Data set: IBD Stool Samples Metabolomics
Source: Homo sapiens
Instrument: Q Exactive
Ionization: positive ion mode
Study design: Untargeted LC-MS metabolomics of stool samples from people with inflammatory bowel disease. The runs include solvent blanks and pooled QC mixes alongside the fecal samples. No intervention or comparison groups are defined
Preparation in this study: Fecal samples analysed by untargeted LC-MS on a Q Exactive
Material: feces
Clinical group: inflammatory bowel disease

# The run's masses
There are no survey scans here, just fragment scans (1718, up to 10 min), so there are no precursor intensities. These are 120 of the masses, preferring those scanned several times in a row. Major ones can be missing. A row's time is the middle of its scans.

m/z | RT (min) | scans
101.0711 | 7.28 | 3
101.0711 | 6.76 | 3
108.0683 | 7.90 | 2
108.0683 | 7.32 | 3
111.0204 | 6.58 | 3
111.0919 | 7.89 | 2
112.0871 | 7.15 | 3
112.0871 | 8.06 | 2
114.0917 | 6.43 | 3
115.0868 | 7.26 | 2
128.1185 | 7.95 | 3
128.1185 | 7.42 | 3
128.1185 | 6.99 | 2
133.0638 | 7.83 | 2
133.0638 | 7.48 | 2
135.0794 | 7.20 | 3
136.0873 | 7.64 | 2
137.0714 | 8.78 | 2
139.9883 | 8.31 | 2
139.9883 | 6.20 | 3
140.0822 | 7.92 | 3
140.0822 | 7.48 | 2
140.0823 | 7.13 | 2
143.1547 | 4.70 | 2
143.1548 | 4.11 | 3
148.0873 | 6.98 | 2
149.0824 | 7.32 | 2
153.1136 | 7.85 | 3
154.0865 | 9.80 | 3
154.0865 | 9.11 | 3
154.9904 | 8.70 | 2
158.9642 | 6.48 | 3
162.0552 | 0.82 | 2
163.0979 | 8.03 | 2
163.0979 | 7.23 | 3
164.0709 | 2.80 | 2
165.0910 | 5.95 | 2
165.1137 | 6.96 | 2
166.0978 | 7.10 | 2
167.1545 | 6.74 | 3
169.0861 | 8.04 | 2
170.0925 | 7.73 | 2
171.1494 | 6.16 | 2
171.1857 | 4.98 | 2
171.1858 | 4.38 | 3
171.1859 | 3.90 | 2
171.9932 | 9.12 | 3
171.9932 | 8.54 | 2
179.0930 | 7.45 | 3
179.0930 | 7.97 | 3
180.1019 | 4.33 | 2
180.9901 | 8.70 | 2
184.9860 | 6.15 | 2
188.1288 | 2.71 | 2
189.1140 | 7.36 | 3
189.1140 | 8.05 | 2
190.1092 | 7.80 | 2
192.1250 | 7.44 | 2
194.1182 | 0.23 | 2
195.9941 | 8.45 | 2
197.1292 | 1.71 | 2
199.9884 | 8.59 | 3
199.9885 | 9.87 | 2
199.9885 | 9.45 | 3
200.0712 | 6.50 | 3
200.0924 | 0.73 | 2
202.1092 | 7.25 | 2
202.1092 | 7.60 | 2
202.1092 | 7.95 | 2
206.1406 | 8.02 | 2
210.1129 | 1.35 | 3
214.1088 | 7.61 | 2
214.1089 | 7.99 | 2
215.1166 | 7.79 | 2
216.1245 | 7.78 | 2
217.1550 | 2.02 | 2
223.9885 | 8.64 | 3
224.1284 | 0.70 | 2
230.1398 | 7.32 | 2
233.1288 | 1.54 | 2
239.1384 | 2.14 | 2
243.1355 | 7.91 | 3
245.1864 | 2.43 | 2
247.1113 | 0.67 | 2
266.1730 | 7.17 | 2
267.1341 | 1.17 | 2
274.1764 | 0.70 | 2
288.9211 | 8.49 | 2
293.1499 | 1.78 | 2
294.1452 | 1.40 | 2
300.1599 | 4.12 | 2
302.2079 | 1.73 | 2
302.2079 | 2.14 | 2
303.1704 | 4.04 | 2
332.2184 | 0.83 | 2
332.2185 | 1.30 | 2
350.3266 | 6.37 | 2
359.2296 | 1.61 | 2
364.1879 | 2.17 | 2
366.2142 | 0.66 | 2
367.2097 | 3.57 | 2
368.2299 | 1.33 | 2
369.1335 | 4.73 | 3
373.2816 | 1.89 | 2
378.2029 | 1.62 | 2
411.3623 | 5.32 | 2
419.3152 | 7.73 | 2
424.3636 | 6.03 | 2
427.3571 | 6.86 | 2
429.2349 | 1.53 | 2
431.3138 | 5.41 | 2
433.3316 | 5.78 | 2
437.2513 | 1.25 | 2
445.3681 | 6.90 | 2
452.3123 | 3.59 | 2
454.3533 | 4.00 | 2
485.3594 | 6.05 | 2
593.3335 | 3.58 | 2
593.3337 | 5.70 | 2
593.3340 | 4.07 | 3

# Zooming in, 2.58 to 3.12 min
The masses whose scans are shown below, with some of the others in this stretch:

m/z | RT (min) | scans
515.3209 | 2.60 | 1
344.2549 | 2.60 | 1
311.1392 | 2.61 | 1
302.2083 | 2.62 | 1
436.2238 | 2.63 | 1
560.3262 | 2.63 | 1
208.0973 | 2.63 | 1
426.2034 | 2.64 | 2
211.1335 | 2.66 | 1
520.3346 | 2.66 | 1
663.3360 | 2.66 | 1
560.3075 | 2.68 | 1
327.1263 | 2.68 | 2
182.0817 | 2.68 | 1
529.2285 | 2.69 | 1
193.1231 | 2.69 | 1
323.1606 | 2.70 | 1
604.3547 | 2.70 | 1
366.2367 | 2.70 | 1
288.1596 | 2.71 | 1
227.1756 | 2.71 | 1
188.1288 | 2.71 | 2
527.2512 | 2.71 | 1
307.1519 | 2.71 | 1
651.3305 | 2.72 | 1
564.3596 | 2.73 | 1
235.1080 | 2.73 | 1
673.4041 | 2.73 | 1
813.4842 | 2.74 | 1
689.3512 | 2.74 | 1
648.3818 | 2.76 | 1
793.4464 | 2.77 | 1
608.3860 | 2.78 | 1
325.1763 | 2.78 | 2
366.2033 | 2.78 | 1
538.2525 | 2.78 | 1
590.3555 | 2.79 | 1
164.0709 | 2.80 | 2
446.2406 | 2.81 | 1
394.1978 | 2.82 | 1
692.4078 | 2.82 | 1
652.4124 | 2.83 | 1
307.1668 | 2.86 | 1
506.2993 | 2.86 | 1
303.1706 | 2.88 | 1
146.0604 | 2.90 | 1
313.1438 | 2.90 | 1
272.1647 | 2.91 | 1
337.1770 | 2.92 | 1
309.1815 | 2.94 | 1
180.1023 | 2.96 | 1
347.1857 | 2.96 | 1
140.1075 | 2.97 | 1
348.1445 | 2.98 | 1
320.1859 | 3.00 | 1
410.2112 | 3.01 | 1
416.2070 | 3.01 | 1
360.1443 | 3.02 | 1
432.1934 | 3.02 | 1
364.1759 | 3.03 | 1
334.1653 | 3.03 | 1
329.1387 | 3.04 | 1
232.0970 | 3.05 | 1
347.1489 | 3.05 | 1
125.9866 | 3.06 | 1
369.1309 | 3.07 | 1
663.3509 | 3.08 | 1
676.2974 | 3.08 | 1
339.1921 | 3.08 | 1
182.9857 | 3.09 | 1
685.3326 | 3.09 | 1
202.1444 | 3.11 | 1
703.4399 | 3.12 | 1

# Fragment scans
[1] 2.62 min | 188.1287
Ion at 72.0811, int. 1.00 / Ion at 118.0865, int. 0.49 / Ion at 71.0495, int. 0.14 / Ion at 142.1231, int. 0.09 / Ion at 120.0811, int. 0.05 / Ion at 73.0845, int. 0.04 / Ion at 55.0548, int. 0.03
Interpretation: Ion C9H18NO3+, likely [M+H]+ of C9H17NO3; structure open. Class: Carboxylic acids and derivatives.
Peak assignments: m/z 71.0495 C4H7O+ (C5H11NO2 lost) | m/z 72.0811 C4H10N+ (C5H8O3 lost) | m/z 118.0865 C5H12NO2+ (C4H6O lost) | m/z 120.0811 C8H10N+ | m/z 142.1231 C8H16NO+ (CH2O2 lost)
Candidates for C9H17NO3 [M+H]+, with the chance of each: 2-(butanoylamino)pentanoic acid, CCCC(=O)NC(CCC)C(=O)O 0.06 | 3-methyl-2-(2-methylpropanoylamino)butanoic acid, CC(C)C(=O)NC(C(=O)O)C(C)C 0.06 | Val-C4:0, CCCC(=O)NC(C(=O)O)C(C)C (in silico) 0.04 | none of these 0.84

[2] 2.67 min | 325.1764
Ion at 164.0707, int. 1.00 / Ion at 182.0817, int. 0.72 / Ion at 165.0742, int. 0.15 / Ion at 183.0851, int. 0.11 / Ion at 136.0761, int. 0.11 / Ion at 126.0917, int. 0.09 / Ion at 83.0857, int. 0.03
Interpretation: Ion formula probably C16H25N2O5+. This spectrum alone may not be enough to confirm it.
Peak assignments: m/z 126.0917 C7H12NO+ (C9H13NO4 lost) | m/z 136.0761 C8H10NO+ (C8H15NO4 lost) | m/z 164.0707 C9H10NO2+ (C7H15NO3 lost) | m/z 182.0817 C9H12NO3+ (C7H13NO2 lost)

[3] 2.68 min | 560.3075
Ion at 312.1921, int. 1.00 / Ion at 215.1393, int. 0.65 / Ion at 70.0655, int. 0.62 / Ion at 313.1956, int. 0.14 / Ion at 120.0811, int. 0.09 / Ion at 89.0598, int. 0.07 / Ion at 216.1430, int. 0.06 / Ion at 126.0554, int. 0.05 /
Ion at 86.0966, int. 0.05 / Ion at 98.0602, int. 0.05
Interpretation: Ion C28H42N5O7+, likely [M+H]+ of C28H41N5O7; structure open. Class: Polypeptides.
Peak assignments: m/z 70.0655 C4H8N+ | m/z 86.0966 C5H12N+ | m/z 98.0602 C5H8NO+ | m/z 120.0811 C8H10N+ | m/z 126.0554 C6H8NO2+ | m/z 215.1393 C10H19N2O3+ | m/z 312.1921 C15H26N3O4+
Candidates for C28H41N5O7 [M+H]+, with the chance of each: CC(C)C(NC(=O)C1CCCN1C(=O)C1CCCN1C(=O)C(NC(=O)C(N)Cc1ccccc1)C(C)O)C(=O)O (in silico) 0.22 | none of these 0.78

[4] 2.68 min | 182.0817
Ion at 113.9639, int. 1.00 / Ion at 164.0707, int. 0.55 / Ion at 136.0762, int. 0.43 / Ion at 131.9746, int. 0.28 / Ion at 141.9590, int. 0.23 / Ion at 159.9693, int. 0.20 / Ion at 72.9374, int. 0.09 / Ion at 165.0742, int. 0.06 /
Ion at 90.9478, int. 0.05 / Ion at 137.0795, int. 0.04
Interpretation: Ion formula probably C9H12NO3+. Some main peaks are unassigned, so the spectrum may be mixed.

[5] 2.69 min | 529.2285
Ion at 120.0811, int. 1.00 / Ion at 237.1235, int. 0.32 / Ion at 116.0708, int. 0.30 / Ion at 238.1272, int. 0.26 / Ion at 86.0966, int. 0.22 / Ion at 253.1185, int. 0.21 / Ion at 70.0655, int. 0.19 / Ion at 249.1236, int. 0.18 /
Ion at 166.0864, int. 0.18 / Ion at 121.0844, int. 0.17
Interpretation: Ion formula probably C26H33N4O8+. A better scan would help confirm this.
Peak assignments: m/z 70.0655 C4H8N+ | m/z 86.0966 C5H12N+ | m/z 116.0708 C5H10NO2+ | m/z 120.0811 C8H10N+ | m/z 166.0864 C9H12NO2+ | m/z 237.1235 C12H17N2O3+ | m/z 249.1236 C13H17N2O3+ | m/z 253.1185 C12H17N2O4+

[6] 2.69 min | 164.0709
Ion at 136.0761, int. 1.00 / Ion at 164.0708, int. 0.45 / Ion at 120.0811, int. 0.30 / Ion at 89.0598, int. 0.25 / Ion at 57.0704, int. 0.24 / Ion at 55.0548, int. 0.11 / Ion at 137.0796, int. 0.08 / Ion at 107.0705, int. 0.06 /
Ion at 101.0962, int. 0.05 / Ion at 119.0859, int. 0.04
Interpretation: Composition C9H10NO2+; not identified further.
Peak assignments: m/z 55.0548 C4H7+ (C5H3NO2 lost) | m/z 120.0811 C8H10N+ (CO2 lost) | m/z 136.0761 C8H10NO+ (CO lost) | m/z 164.0708 C9H10NO2+ precursor

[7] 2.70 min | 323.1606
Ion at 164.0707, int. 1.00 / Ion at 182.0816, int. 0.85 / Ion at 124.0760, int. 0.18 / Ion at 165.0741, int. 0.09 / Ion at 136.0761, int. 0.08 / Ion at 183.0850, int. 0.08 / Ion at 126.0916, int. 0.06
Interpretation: Ion formula probably C16H23N2O5+.
Peak assignments: m/z 124.0760 C7H10NO+ (C9H13NO4 lost) | m/z 126.0916 C7H12NO+ (C9H11NO4 lost) | m/z 136.0761 C8H10NO+ (C8H13NO4 lost) | m/z 164.0707 C9H10NO2+ (C7H13NO3 lost) | m/z 182.0816 C9H12NO3+ (C7H11NO2 lost)

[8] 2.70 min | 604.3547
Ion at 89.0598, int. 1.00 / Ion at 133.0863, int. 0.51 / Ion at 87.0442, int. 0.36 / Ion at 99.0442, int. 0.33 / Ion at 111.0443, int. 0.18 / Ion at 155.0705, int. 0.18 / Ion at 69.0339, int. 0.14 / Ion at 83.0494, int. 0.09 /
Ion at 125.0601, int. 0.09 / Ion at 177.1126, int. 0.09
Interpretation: Ion C26H54NO14+, likely [M+NH4]+ of C26H50O14; structure open.
Peak assignments: m/z 69.0339 C4H5O+ | m/z 83.0494 C5H7O+ | m/z 87.0442 C4H7O2+ | m/z 89.0598 C4H9O2+ | m/z 99.0442 C5H7O2+ | m/z 111.0443 C6H7O2+ | m/z 125.0601 C7H9O2+ | m/z 133.0863 C6H13O3+ | m/z 155.0705 C8H11O3+ | m/z 177.1126 C8H17O4+

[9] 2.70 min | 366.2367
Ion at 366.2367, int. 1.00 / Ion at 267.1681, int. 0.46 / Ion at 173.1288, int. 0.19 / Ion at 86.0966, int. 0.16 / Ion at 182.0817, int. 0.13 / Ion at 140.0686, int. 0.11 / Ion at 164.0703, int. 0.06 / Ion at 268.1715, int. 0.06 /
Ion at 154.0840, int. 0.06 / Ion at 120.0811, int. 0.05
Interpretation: Ion C17H33N3NaO4+, likely [M+Na]+ of C17H33N3O4; structure open.
Peak assignments: m/z 86.0966 C5H12N+ | m/z 120.0811 C8H10N+ | m/z 140.0686 C5H11NNaO2+ | m/z 154.0840 C6H13NNaO2+ | m/z 164.0703 C9H10NO2+ | m/z 173.1288 C8H17N2O2+ (C9H16NNaO2 lost) | m/z 182.0817 C9H12NO3+ | m/z 267.1681 C12H24N2NaO3+ (C5H9NO lost) | m/z 366.2367 C17H33N3NaO4+ precursor

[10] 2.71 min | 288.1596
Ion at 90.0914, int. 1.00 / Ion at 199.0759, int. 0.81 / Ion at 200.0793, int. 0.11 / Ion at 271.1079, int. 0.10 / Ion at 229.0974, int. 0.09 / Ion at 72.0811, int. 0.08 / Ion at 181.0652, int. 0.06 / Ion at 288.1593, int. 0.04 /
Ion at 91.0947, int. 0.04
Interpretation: Ion C17H22NO3+, likely [M+H]+ of C17H21NO3; structure open. Class: Benzene and substituted derivatives.
Peak assignments: m/z 72.0811 C4H10N+ | m/z 90.0914 C4H12NO+ (C13H10O2 lost) | m/z 199.0759 C13H11O2+ (C4H11NO lost) | m/z 288.1593 C17H22NO3+ precursor

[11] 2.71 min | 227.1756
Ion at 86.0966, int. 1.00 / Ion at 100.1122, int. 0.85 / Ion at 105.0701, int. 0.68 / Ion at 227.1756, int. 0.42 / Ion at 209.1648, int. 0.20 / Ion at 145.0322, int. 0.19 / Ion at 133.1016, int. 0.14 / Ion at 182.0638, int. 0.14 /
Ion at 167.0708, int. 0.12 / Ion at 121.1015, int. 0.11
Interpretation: Ion formula probably C12H23N2O2+.
Peak assignments: m/z 86.0966 C5H12N+ (C7H11NO2 lost) | m/z 100.1122 C6H14N+ (C6H9NO2 lost) | m/z 105.0701 C8H9+ | m/z 121.1015 C9H13+ (C3H10N2O2 lost) | m/z 133.1016 C10H13+ | m/z 209.1648 C12H21N2O+ (H2O lost) | m/z 227.1756 C12H23N2O2+ precursor

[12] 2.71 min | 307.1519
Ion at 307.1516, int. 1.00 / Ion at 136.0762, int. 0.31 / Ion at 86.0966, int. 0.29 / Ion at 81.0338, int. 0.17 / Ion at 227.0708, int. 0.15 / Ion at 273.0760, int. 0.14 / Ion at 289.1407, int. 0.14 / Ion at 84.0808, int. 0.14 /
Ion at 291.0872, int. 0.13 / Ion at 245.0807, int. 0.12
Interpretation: Mass differences fit H2O to 289.1407. Low-mass fragments fit 136.0762 C8H10NO+, 86.0966 C5H12N+, 84.0808 C5H10N+, 81.0338 C5H5O+.

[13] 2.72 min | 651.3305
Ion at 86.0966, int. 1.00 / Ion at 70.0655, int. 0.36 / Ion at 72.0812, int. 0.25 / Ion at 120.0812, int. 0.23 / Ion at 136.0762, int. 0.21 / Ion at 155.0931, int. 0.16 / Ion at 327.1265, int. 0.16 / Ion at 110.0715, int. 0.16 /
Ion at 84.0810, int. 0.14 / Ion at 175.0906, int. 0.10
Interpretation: Low-mass fragments fit 155.0931 C6H11N4O+, 136.0762 C8H10NO+, 120.0812 C8H10N+, 110.0715 C5H8N3+, 86.0966 C5H12N+, 84.0810 C5H10N+, 72.0812 C4H10N+, 70.0655 C4H8N+.

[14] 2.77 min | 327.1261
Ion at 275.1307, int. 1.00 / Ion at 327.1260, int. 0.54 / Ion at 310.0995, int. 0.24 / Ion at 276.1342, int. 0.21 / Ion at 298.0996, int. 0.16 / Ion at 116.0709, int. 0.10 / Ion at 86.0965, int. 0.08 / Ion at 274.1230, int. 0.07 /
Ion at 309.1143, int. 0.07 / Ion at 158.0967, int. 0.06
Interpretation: Composition C19H20ClN2O+; not identified further.

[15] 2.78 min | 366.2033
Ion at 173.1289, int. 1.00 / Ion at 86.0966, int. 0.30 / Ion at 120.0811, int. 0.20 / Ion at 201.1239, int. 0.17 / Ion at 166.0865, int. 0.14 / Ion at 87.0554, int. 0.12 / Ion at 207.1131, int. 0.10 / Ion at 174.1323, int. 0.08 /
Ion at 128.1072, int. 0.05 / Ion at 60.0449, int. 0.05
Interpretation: [M+H]+ of C18H27N3O5; a weak lead is Ser-Leu-Phe, CC(C)CC(NC(=O)C(N)CO)C(=O)NC(Cc1ccccc1)C(=O)O or something close to it. Class: Polypeptides.
Peak assignments: m/z 60.0449 C2H6NO+ | m/z 86.0966 C5H12N+ | m/z 87.0554 C3H7N2O+ | m/z 120.0811 C8H10N+ | m/z 128.1072 C7H14NO+ | m/z 166.0865 C9H12NO2+ | m/z 173.1289 C8H17N2O2+ (C10H11NO3 lost) | m/z 201.1239 C9H17N2O3+ (C9H11NO2 lost) | m/z 207.1131 C11H15N2O2+ (C7H13NO3 lost)
Candidates for C18H27N3O5 [M+H]+, with the chance of each: Ser-Leu-Phe, CC(C)CC(NC(=O)C(N)CO)C(=O)NC(Cc1ccccc1)C(=O)O 0.26 | Ser-Ile-Phe, CCC(C)C(NC(=O)C(N)CO)C(=O)NC(Cc1ccccc1)C(=O)O 0.07 | none of these 0.67

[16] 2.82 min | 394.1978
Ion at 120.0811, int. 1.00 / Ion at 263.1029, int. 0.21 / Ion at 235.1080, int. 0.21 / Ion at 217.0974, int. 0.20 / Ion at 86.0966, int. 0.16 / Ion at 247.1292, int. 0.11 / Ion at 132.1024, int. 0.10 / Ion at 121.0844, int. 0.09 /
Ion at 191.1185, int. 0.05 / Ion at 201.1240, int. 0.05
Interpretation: Ion C19H28N3O6+, likely [M+H]+ of C19H27N3O6; structure open. Class: Polypeptides.
Peak assignments: m/z 86.0966 C5H12N+ | m/z 120.0811 C8H10N+ | m/z 132.1024 C6H14NO2+ | m/z 191.1185 C11H15N2O+ | m/z 201.1240 C9H17N2O3+ (C10H11NO3 lost) | m/z 217.0974 C12H13N2O2+ (C7H15NO4 lost) | m/z 235.1080 C12H15N2O3+ (C7H13NO3 lost) | m/z 247.1292 C10H19N2O5+ (C9H9NO lost) | m/z 263.1029 C13H15N2O4+ (C6H13NO2 lost)
Candidates for C19H27N3O6 [M+H]+, with the chance of each: Phe-Asp-Ile, CCC(C)C(NC(=O)C(CC(=O)O)NC(=O)C(N)Cc1ccccc1)C(=O)O 0.19 | Phe-Asp-Leu, CC(C)CC(NC(=O)C(CC(=O)O)NC(=O)C(N)Cc1ccccc1)C(=O)O 0.13 | none of these 0.68

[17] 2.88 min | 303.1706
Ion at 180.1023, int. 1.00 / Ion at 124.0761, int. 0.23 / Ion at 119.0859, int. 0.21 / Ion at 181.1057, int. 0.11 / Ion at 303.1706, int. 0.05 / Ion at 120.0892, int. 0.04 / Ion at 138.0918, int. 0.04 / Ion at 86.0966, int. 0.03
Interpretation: Ion formula probably C17H23N2O3+.
Peak assignments: m/z 119.0859 C9H11+ (C8H12N2O3 lost) | m/z 124.0761 C7H10NO+ (C10H13NO2 lost) | m/z 180.1023 C10H14NO2+ (C7H9NO lost) | m/z 303.1706 C17H23N2O3+ precursor

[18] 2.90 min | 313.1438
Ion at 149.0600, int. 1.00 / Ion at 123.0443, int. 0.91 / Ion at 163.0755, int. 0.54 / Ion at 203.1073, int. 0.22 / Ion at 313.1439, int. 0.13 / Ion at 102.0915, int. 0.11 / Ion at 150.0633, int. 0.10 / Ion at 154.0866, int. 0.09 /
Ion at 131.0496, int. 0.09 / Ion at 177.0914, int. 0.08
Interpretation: Composition C19H21O4+; not identified further.
Peak assignments: m/z 123.0443 C7H7O2+ (C12H14O2 lost) | m/z 131.0496 C9H7O+ (C10H14O3 lost) | m/z 149.0600 C9H9O2+ (C10H12O2 lost) | m/z 163.0755 C10H11O2+ (C9H10O2 lost) | m/z 177.0914 C11H13O2+ (C8H8O2 lost) | m/z 203.1073 C13H15O2+ (C6H6O2 lost) | m/z 313.1439 C19H21O4+ precursor

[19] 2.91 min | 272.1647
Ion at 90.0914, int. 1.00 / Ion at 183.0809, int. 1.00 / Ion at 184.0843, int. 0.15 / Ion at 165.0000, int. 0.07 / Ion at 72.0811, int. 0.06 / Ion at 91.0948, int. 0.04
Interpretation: Ion C17H22NO2+, likely [M+H]+ of C17H21NO2; structure open. Class: Benzene and substituted derivatives.
Peak assignments: m/z 72.0811 C4H10N+ | m/z 90.0914 C4H12NO+ (C13H10O lost) | m/z 183.0809 C13H11O+ (C4H11NO lost)
Candidates for C17H21NO2 [M+H]+, with the chance of each: CN(C)CCOC(c1ccccc1)c1ccccc1O (in silico) 0.17 | none of these 0.83

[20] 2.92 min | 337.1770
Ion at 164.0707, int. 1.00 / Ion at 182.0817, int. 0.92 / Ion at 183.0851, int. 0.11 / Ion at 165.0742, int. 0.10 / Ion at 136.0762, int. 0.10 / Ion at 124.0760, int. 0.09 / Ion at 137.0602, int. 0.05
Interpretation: Ion C17H25N2O5+, likely [M+H]+ of C17H24N2O5; structure open. A better scan would help confirm this.
Peak assignments: m/z 124.0760 C7H10NO+ | m/z 136.0762 C8H10NO+ | m/z 137.0602 C8H9O2+ | m/z 164.0707 C9H10NO2+ (C8H15NO3 lost) | m/z 182.0817 C9H12NO3+ (C8H13NO2 lost)

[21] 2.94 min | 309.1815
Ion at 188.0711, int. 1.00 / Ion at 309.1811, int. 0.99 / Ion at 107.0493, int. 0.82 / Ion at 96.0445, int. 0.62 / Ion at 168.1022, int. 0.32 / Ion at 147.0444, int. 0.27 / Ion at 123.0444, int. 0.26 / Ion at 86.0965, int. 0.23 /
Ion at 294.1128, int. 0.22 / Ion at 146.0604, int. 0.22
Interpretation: Ion C16H25N2O4+, likely [M+H]+ of C16H24N2O4; structure open. Class: Carboxylic acids and derivatives. A better scan would help confirm this.
Peak assignments: m/z 86.0965 C5H12N+ | m/z 96.0445 C5H6NO+ | m/z 107.0493 C7H7O+ | m/z 123.0444 C7H7O2+ (C9H18N2O2 lost) | m/z 146.0604 C9H8NO+ (C7H17NO3 lost) | m/z 147.0444 C9H7O2+ (C7H18N2O2 lost) | m/z 168.1022 C9H14NO2+ (C7H11NO2 lost) | m/z 309.1811 C16H25N2O4+ precursor

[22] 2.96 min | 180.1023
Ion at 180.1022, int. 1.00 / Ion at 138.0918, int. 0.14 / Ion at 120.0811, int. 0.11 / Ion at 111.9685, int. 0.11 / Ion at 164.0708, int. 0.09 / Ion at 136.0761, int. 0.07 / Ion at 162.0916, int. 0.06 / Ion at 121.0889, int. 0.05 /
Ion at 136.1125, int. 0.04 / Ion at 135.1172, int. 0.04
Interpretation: Composition C10H14NO2+; not identified further.
Peak assignments: m/z 120.0811 C8H10N+ (C2H4O2 lost) | m/z 121.0889 C8H11N+• | m/z 136.0761 C8H10NO+ (C2H4O lost) | m/z 136.1125 C9H14N+ (CO2 lost) | m/z 138.0918 C8H12NO+ (C2H2O lost) | m/z 162.0916 C10H12NO+ (H2O lost) | m/z 164.0708 C9H10NO2+ (CH4 lost) | m/z 180.1022 C10H14NO2+ precursor

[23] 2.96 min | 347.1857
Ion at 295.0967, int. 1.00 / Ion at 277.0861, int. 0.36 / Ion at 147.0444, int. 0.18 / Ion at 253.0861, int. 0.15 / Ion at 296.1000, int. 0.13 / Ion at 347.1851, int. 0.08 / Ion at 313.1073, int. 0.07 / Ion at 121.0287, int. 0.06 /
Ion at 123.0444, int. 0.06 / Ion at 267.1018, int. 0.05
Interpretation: Composition C20H27O5+; not identified further. A better scan would help confirm this. Some main peaks are unassigned, so the spectrum may be mixed.

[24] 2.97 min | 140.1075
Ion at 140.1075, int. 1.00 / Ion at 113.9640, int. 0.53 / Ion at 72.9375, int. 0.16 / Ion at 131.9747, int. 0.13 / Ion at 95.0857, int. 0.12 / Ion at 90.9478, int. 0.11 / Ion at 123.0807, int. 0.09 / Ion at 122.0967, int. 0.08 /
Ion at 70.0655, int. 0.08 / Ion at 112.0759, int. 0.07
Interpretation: Ion formula probably C8H14NO+.

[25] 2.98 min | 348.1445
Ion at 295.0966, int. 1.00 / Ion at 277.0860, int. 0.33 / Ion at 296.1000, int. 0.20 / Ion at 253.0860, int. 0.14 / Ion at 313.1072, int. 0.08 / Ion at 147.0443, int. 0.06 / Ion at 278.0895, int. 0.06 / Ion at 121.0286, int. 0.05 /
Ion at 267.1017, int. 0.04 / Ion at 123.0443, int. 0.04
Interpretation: Ion C18H22NO6+, likely [M+NH4]+ of C18H18O6; structure open.
Peak assignments: m/z 121.0286 C7H5O2+ | m/z 147.0443 C9H7O2+ | m/z 253.0860 C16H13O3+ | m/z 267.1017 C17H15O3+ | m/z 277.0860 C18H13O3+ | m/z 295.0966 C18H15O4+ (2 H2O + NH3 lost) | m/z 313.1072 C18H17O5+ (H2O + NH3 lost)
Candidates for C18H18O6 [M+NH4]+, with the chance of each: O=C(O)CCc1ccc(Oc2cc(CCC(=O)O)ccc2O)cc1 0.09 | O=C(O)CCc1ccc(O)c(-c2cc(CCC(=O)O)ccc2O)c1 0.08 | O=C(O)CC(c1cccc(O)c1)C(CC(=O)O)c1cccc(O)c1 (in silico) 0.03 | none of these 0.80

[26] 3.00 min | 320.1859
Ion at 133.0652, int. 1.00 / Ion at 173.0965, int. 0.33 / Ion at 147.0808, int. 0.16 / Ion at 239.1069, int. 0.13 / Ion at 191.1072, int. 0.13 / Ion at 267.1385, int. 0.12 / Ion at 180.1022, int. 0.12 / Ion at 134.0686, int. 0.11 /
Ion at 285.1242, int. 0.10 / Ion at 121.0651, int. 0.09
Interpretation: Ion C18H26NO4+, likely [M+NH4]+ of C18H22O4; structure open.
Peak assignments: m/z 121.0651 C8H9O+ (C10H17NO3 lost) | m/z 133.0652 C9H9O+ (C9H17NO3 lost) | m/z 147.0808 C10H11O+ (C8H15NO3 lost) | m/z 173.0965 C12H13O+ (C6H13NO3 lost) | m/z 180.1022 C10H14NO2+ (C8H12O2 lost) | m/z 191.1072 C12H15O2+ (C6H11NO2 lost) | m/z 239.1069 C16H15O2+ | m/z 267.1385 C18H19O2+ (2 H2O + NH3 lost)

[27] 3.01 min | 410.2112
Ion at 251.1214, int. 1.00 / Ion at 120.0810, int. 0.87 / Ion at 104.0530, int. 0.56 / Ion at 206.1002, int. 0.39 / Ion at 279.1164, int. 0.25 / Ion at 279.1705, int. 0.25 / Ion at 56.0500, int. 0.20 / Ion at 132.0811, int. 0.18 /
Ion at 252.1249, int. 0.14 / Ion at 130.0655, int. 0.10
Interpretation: [M+H]+ of C20H31N3O4S; a weak lead is Met-Phe-Leu, CSCCC(N)C(=O)NC(Cc1ccccc1)C(=O)NC(CC(C)C)C(=O)O or something close to it. Class: Polypeptides.
Peak assignments: m/z 56.0500 C3H6N+ | m/z 104.0530 C4H10NS+ | m/z 120.0810 C8H10N+ | m/z 130.0655 C9H8N+ | m/z 132.0811 C9H10N+ | m/z 206.1002 C12H16NS+ | m/z 251.1214 C13H19N2OS+ (C7H13NO3 lost) | m/z 279.1164 C14H19N2O2S+ (C6H13NO2 lost) | m/z 279.1705 C15H23N2O3+ (C5H9NOS lost)

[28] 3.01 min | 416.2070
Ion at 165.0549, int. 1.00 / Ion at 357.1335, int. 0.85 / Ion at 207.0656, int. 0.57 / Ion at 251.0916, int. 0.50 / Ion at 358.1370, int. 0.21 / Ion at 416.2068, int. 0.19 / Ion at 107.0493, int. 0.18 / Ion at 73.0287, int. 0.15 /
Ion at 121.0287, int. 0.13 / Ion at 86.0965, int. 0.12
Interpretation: Ion formula probably C23H30NO6+.
Peak assignments: m/z 73.0287 C3H5O2+ | m/z 86.0965 C5H12N+ | m/z 107.0493 C7H7O+ | m/z 121.0287 C7H5O2+ | m/z 165.0549 C9H9O3+ | m/z 207.0656 C11H11O4+ | m/z 251.0916 C13H15O5+ (C10H15NO lost) | m/z 357.1335 C20H21O6+ (C3H9N lost) | m/z 416.2068 C23H30NO6+ precursor

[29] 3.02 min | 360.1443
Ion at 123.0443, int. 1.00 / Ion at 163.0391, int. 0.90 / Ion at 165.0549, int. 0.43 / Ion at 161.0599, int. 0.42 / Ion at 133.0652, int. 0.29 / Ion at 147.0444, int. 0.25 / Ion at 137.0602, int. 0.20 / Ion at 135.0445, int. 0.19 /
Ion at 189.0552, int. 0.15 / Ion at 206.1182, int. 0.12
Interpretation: Composition C19H22NO6+; not identified further.
Peak assignments: m/z 123.0443 C7H7O2+ | m/z 133.0652 C9H9O+ | m/z 135.0445 C8H7O2+ | m/z 137.0602 C8H9O2+ | m/z 147.0444 C9H7O2+ | m/z 161.0599 C10H9O2+ (C9H13NO4 lost) | m/z 163.0391 C9H7O3+ (C10H15NO3 lost) | m/z 165.0549 C9H9O3+ (C10H13NO3 lost) | m/z 189.0552 C11H9O3+ (C8H13NO3 lost) | m/z 206.1182 C12H16NO2+ (C7H6O4 lost)

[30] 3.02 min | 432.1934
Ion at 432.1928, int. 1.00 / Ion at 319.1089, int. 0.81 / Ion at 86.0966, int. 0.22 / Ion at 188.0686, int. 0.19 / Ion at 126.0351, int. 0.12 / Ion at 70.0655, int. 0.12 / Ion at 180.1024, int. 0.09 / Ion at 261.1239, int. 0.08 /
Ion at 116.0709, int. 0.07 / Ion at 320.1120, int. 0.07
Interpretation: Elutes with scan 27, and together they fit one molecule, C20H31N3O4S, as [M+H]+ there and [M+Na]+ here. Without that clue: [M+Na]+ of C20H31N3O4S; a weak lead is Met-Leu-Phe acetate salt, CSCCC(N)C(=O)NC(CC(C)C)C(=O)NC(Cc1ccccc1)C(=O)O or something close to it. Class: Polypeptides. This ion alone may not settle the call.
Peak assignments: m/z 70.0655 C4H8N+ | m/z 86.0966 C5H12N+ | m/z 116.0709 C5H10NO2+ | m/z 126.0351 C4H9NNaS+ | m/z 180.1024 C10H14NO2+ | m/z 188.0686 C9H11NNaO2+ | m/z 319.1089 C14H20N2NaO3S+ (C6H11NO lost) | m/z 432.1928 C20H31N3NaO4S+ precursor

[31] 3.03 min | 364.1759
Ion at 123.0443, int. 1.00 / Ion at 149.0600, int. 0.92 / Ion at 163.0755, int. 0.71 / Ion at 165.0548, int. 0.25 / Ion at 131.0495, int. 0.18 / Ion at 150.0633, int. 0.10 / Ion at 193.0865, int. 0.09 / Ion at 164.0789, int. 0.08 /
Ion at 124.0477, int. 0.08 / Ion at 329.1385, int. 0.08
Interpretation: Ion C19H26NO6+, likely [M+NH4]+ of C19H22O6; structure open. Class: Diarylheptanoids.
Peak assignments: m/z 123.0443 C7H7O2+ | m/z 131.0495 C9H7O+ | m/z 149.0600 C9H9O2+ | m/z 163.0755 C10H11O2+ | m/z 165.0548 C9H9O3+ (C10H17NO3 lost) | m/z 193.0865 C11H13O3+ (C8H13NO3 lost) | m/z 329.1385 C19H21O5+ (H2O + NH3 lost)
Candidates for C19H22O6 [M+NH4]+, with the chance of each: Hirsutanonol, O=C(CCc1ccc(O)c(O)c1)CC(O)CCc1ccc(O)c(O)c1 0.42 | 1,7-bis(3,4-dihydroxyphenyl)-6-hydroxyheptan-3-one, O=C(CCc1ccc(O)c(O)c1)CCC(O)Cc1ccc(O)c(O)c1 0.28 | none of these 0.30

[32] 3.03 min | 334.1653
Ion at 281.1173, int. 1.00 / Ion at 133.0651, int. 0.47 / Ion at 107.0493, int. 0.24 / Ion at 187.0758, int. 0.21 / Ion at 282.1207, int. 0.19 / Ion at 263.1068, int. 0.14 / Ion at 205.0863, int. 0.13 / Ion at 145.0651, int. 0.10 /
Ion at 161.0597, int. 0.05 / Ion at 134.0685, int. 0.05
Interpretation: Ion C18H24NO5+, likely [M+NH4]+ of C18H20O5; structure open.
Peak assignments: m/z 107.0493 C7H7O+ | m/z 133.0651 C9H9O+ | m/z 145.0651 C10H9O+ (C8H15NO4 lost) | m/z 161.0597 C10H9O2+ (C8H15NO3 lost) | m/z 187.0758 C12H11O2+ (C6H13NO3 lost) | m/z 205.0863 C12H13O3+ (C6H11NO2 lost) | m/z 263.1068 C18H15O2+ | m/z 281.1173 C18H17O3+ (2 H2O + NH3 lost)

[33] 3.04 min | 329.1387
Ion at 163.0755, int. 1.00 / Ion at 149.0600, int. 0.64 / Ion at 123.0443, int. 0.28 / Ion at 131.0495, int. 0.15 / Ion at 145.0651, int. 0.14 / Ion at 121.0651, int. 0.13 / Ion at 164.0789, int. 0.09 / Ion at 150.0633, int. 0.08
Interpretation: Elutes with scan 31, and together they fit one molecule, C19H22O6, as [M+NH4]+ there and [M+H-H2O]+ here. The ion is then C19H21O5+.
Peak assignments: m/z 121.0651 C8H9O+ | m/z 123.0443 C7H7O2+ | m/z 131.0495 C9H7O+ (C10H14O4 lost) | m/z 145.0651 C10H9O+ (C9H12O4 lost) | m/z 149.0600 C9H9O2+ (C10H12O3 lost) | m/z 163.0755 C10H11O2+ (C9H10O3 lost)
Candidates, with the chance of each: 1,7-bis(3,4-dihydroxyphenyl)-6-hydroxyheptan-3-one, O=C(CCc1ccc(O)c(O)c1)CCC(O)Cc1ccc(O)c(O)c1 as [M+H-H2O]+ 0.29 | Hirsutanonol, O=C(CCc1ccc(O)c(O)c1)CC(O)CCc1ccc(O)c(O)c1 as [M+H-H2O]+ 0.10 | hirsutanone, O=C(C=CCCc1ccc(O)c(O)c1)CCc1ccc(O)c(O)c1 as [M+H]+ 0.05 | none of these 0.56

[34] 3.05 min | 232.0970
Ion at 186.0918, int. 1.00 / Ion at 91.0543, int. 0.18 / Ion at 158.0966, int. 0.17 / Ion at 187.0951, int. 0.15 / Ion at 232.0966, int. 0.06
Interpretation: Ion C13H14NO3+, likely [M+H]+ of C13H13NO3; structure open.
Peak assignments: m/z 91.0543 C7H7+ (C6H7NO3 lost) | m/z 158.0966 C11H12N+ (C2H2O3 lost) | m/z 186.0918 C12H12NO+ (CH2O2 lost) | m/z 232.0966 C13H14NO3+ precursor

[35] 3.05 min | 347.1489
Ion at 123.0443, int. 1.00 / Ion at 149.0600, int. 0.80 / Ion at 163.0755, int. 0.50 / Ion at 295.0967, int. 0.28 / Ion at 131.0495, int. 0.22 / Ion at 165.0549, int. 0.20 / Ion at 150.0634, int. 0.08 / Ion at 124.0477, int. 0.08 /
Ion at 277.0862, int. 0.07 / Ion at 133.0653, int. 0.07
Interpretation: Comes out with scan 31, and the two masses fit one molecule, C19H22O6, as [M+NH4]+ there and [M+H]+ here. [M+H]+ of C19H22O6; a weak lead is Hirsutanonol, O=C(CCc1ccc(O)c(O)c1)CC(O)CCc1ccc(O)c(O)c1 or something close to it. Class: Diarylheptanoids.
Peak assignments: m/z 123.0443 C7H7O2+ | m/z 131.0495 C9H7O+ | m/z 133.0653 C9H9O+ | m/z 149.0600 C9H9O2+ (C10H14O4 lost) | m/z 163.0755 C10H11O2+ (C9H12O4 lost) | m/z 165.0549 C9H9O3+ (C10H14O3 lost) | m/z 277.0862 C18H13O3+ | m/z 295.0967 C18H15O4+
Candidates for C19H22O6 [M+H]+, with the chance of each: Hirsutanonol, O=C(CCc1ccc(O)c(O)c1)CC(O)CCc1ccc(O)c(O)c1 0.23 | 1,7-bis(3,4-dihydroxyphenyl)-6-hydroxyheptan-3-one, O=C(CCc1ccc(O)c(O)c1)CCC(O)Cc1ccc(O)c(O)c1 0.21 | none of these 0.56

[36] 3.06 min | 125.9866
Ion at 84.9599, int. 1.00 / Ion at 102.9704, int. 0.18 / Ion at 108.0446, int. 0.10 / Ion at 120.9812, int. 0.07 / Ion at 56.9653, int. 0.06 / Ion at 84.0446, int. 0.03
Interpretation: Reads as calcium adduct ion (CaC3H4NO2+).

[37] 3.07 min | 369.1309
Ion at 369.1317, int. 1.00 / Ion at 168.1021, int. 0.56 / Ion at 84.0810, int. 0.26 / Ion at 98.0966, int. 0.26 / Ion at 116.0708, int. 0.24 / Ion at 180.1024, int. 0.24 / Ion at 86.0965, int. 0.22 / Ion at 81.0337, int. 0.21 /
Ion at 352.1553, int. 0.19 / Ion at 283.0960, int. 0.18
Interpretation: Comes out with scan 35, and the two masses fit one molecule, C19H22O6, as [M+H]+ there and [M+Na]+ here. From this scan alone: Low-mass fragments fit 116.0708 C5H10NO2+, 98.0966 C6H12N+, 86.0965 C5H12N+, 84.0810 C5H10N+, 81.0337 C5H5O+.

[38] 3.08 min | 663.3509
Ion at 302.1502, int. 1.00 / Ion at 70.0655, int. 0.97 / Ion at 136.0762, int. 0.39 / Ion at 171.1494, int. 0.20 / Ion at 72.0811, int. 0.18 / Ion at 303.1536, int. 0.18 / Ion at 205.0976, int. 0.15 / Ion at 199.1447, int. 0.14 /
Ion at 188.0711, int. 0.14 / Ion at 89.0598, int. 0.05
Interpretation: Ion C35H47N6O7+, likely [M+H]+ of C35H46N6O7; structure open. Class: Polypeptides.
Peak assignments: m/z 70.0655 C4H8N+ | m/z 72.0811 C4H10N+ | m/z 136.0762 C8H10NO+ | m/z 171.1494 C9H19N2O+ | m/z 188.0711 C11H10NO2+ | m/z 199.1447 C10H19N2O2+ | m/z 205.0976 C11H13N2O2+ | m/z 302.1502 C16H20N3O3+
Candidates for C35H46N6O7 [M+H]+, with the chance of each: Tynorphin, CC(C)C(N)C(=O)NC(C(=O)NC(Cc1ccc(O)cc1)C(=O)N1CCCC1C(=O)NC(Cc1c[nH]c2ccccc12)C(=O)O)C(C)C 0.48 | none of these 0.52

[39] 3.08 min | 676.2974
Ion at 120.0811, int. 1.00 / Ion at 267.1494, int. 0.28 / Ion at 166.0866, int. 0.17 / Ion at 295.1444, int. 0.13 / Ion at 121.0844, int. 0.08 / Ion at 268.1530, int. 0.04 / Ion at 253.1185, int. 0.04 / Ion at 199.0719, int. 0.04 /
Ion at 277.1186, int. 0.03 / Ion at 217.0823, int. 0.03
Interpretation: Composition C35H42N5O9+; not identified further. Class: Carboxylic acids and derivatives.
Peak assignments: m/z 120.0811 C8H10N+ | m/z 166.0866 C9H12NO2+ | m/z 267.1494 C17H19N2O+ | m/z 295.1444 C18H19N2O2+

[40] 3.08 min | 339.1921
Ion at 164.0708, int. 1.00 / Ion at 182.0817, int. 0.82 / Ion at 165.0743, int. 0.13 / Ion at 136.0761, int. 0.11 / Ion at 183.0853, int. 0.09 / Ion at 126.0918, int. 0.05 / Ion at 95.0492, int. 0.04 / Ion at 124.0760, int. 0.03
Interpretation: Formula candidates: C17H27N2O5+ 0.34. Low-mass fragments fit 136.0761 C8H10NO+, 126.0918 C7H12NO+.

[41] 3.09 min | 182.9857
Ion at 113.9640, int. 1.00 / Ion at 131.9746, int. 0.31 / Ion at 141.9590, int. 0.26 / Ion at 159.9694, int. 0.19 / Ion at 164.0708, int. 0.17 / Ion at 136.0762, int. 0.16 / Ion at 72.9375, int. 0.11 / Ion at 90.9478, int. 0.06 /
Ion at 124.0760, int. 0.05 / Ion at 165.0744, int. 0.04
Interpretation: Likely inorganic or metal-containing ion.

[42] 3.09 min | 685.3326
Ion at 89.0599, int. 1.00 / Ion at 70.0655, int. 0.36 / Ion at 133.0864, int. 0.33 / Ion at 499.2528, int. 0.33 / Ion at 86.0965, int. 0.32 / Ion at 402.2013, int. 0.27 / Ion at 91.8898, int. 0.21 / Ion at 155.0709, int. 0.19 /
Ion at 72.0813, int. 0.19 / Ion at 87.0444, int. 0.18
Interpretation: Elutes with scan 38, and the two masses fit one molecule, C35H46N6O7, as [M+H]+ there and [M+Na]+ here. So this ion is probably C35H46N6NaO7+.
Peak assignments: m/z 70.0655 C4H8N+ | m/z 72.0813 C4H10N+ | m/z 86.0965 C5H12N+ | m/z 87.0444 C4H7O2+ | m/z 155.0709 C8H11O3+ | m/z 402.2013 C19H29N3NaO5+ | m/z 499.2528 C24H36N4NaO6+ (C11H10N2O lost)

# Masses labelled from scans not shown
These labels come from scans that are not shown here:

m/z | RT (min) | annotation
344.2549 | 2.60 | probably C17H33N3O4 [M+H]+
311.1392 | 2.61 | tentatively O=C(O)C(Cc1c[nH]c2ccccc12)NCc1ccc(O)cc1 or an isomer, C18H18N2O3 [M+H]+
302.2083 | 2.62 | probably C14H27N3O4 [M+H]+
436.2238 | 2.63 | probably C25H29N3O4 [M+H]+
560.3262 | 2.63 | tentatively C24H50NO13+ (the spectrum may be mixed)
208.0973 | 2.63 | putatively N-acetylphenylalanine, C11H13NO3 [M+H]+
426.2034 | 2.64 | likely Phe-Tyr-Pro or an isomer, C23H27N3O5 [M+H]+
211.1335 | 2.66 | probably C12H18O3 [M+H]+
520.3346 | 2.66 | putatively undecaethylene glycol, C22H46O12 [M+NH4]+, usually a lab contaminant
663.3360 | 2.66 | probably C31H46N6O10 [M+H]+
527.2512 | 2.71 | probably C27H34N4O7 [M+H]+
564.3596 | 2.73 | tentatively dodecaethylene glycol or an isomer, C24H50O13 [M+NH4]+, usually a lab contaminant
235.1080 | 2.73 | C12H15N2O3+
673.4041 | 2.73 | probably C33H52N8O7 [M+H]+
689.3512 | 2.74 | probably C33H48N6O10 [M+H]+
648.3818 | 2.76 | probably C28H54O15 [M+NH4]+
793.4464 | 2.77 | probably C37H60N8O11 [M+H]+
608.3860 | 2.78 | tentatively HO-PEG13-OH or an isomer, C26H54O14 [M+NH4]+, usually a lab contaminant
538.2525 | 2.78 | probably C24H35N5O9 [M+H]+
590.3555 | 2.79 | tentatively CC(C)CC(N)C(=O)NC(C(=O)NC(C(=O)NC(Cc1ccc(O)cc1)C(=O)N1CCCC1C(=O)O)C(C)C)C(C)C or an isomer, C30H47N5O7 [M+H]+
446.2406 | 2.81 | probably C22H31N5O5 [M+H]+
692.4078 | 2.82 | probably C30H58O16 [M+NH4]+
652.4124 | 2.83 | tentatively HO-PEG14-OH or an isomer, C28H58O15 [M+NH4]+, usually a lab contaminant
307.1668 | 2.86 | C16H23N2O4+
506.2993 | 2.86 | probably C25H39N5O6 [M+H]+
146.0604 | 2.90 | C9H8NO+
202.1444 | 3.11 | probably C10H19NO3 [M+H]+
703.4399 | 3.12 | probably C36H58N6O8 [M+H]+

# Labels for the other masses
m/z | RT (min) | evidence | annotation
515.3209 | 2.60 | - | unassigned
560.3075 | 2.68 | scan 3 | probably C28H41N5O7 [M+H]+
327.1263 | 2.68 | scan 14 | probably C19H20ClN2O+
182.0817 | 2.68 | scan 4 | tentatively C9H12NO3+ (the spectrum may be mixed)
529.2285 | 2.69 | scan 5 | tentatively C26H33N4O8+
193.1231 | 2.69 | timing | probably [M+H-H2O]+ of the molecule that gives 211.1335 (C12H18O3)
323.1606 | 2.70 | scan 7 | tentatively C16H23N2O5+
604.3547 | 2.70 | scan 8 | probably C26H50O14 [M+NH4]+
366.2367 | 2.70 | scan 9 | probably C17H33N3O4 [M+Na]+
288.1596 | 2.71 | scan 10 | probably C17H21NO3 [M+H]+
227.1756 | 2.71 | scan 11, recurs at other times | tentatively C12H23N2O2+ (perhaps background, or a peak's tail)
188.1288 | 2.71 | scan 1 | probably C9H17NO3 [M+H]+
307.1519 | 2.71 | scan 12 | unassigned
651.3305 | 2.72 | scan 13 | unassigned
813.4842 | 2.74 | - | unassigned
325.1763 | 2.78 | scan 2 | tentatively C16H25N2O5+
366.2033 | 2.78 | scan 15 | tentatively Ser-Leu-Phe or an isomer, C18H27N3O5 [M+H]+
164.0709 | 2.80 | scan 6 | C9H10NO2+
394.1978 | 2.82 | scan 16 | probably C19H27N3O6 [M+H]+
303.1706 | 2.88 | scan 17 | tentatively C17H23N2O3+
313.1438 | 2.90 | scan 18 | C19H21O4+
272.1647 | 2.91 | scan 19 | probably C17H21NO2 [M+H]+
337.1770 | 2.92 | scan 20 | probably C17H24N2O5 [M+H]+
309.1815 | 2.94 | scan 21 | probably C16H24N2O4 [M+H]+
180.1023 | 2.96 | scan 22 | C10H14NO2+
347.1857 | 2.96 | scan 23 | probably C20H27O5+ (the spectrum may be mixed)
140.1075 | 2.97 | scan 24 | tentatively C8H14NO+
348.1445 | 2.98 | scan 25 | probably C18H18O6 [M+NH4]+
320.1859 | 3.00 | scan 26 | probably C18H22O4 [M+NH4]+
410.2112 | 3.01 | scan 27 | tentatively Met-Phe-Leu or an isomer, C20H31N3O4S [M+H]+
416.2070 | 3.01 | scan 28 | tentatively C23H30NO6+
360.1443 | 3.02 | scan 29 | C19H22NO6+
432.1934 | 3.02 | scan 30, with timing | tentatively Met-Leu-Phe acetate salt or an isomer, C20H31N3O4S [M+Na]+, though it may just be [M+Na]+ of the molecule that gives 410.2112 (tentatively Met-Phe-Leu or an isomer)
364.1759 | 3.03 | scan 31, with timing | probably [M+NH4]+ of the molecule that gives 347.1489 (tentatively Hirsutanonol or an isomer)
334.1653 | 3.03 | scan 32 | probably C18H20O5 [M+NH4]+
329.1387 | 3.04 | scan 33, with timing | probably [M+H-H2O]+ of the molecule that gives 347.1489 (tentatively Hirsutanonol or an isomer)
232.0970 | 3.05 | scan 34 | probably C13H13NO3 [M+H]+
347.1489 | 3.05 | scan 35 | tentatively Hirsutanonol or an isomer, C19H22O6 [M+H]+
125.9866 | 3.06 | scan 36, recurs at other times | probably a calcium adduct ion (perhaps background, or a peak's tail)
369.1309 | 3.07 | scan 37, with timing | probably [M+Na]+ of the molecule that gives 347.1489 (tentatively Hirsutanonol or an isomer)
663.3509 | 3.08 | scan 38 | probably C35H46N6O7 [M+H]+
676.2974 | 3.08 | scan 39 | C35H42N5O9+
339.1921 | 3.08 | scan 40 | unassigned
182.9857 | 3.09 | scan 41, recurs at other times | probably an inorganic or metal-containing ion (perhaps background, or a peak's tail)
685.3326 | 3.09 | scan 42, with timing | probably [M+Na]+ of the molecule that gives 663.3509 (C35H46N6O7)

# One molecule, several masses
- At 2.66 min, 2 masses probably come from one molecule, C12H18O3: 211.1335 [M+H]+ and 193.1231 [M+H-H2O]+.
- At 3.05 min, 4 masses probably come from one molecule, tentatively Hirsutanonol or an isomer (C19H22O6): 347.1489 [M+H]+, 369.1309 [M+Na]+, 364.1759 [M+NH4]+ and 329.1387 [M+H-H2O]+.
- At 3.08 min, 2 masses probably come from one molecule, C35H46N6O7: 663.3509 [M+H]+ and 685.3326 [M+Na]+.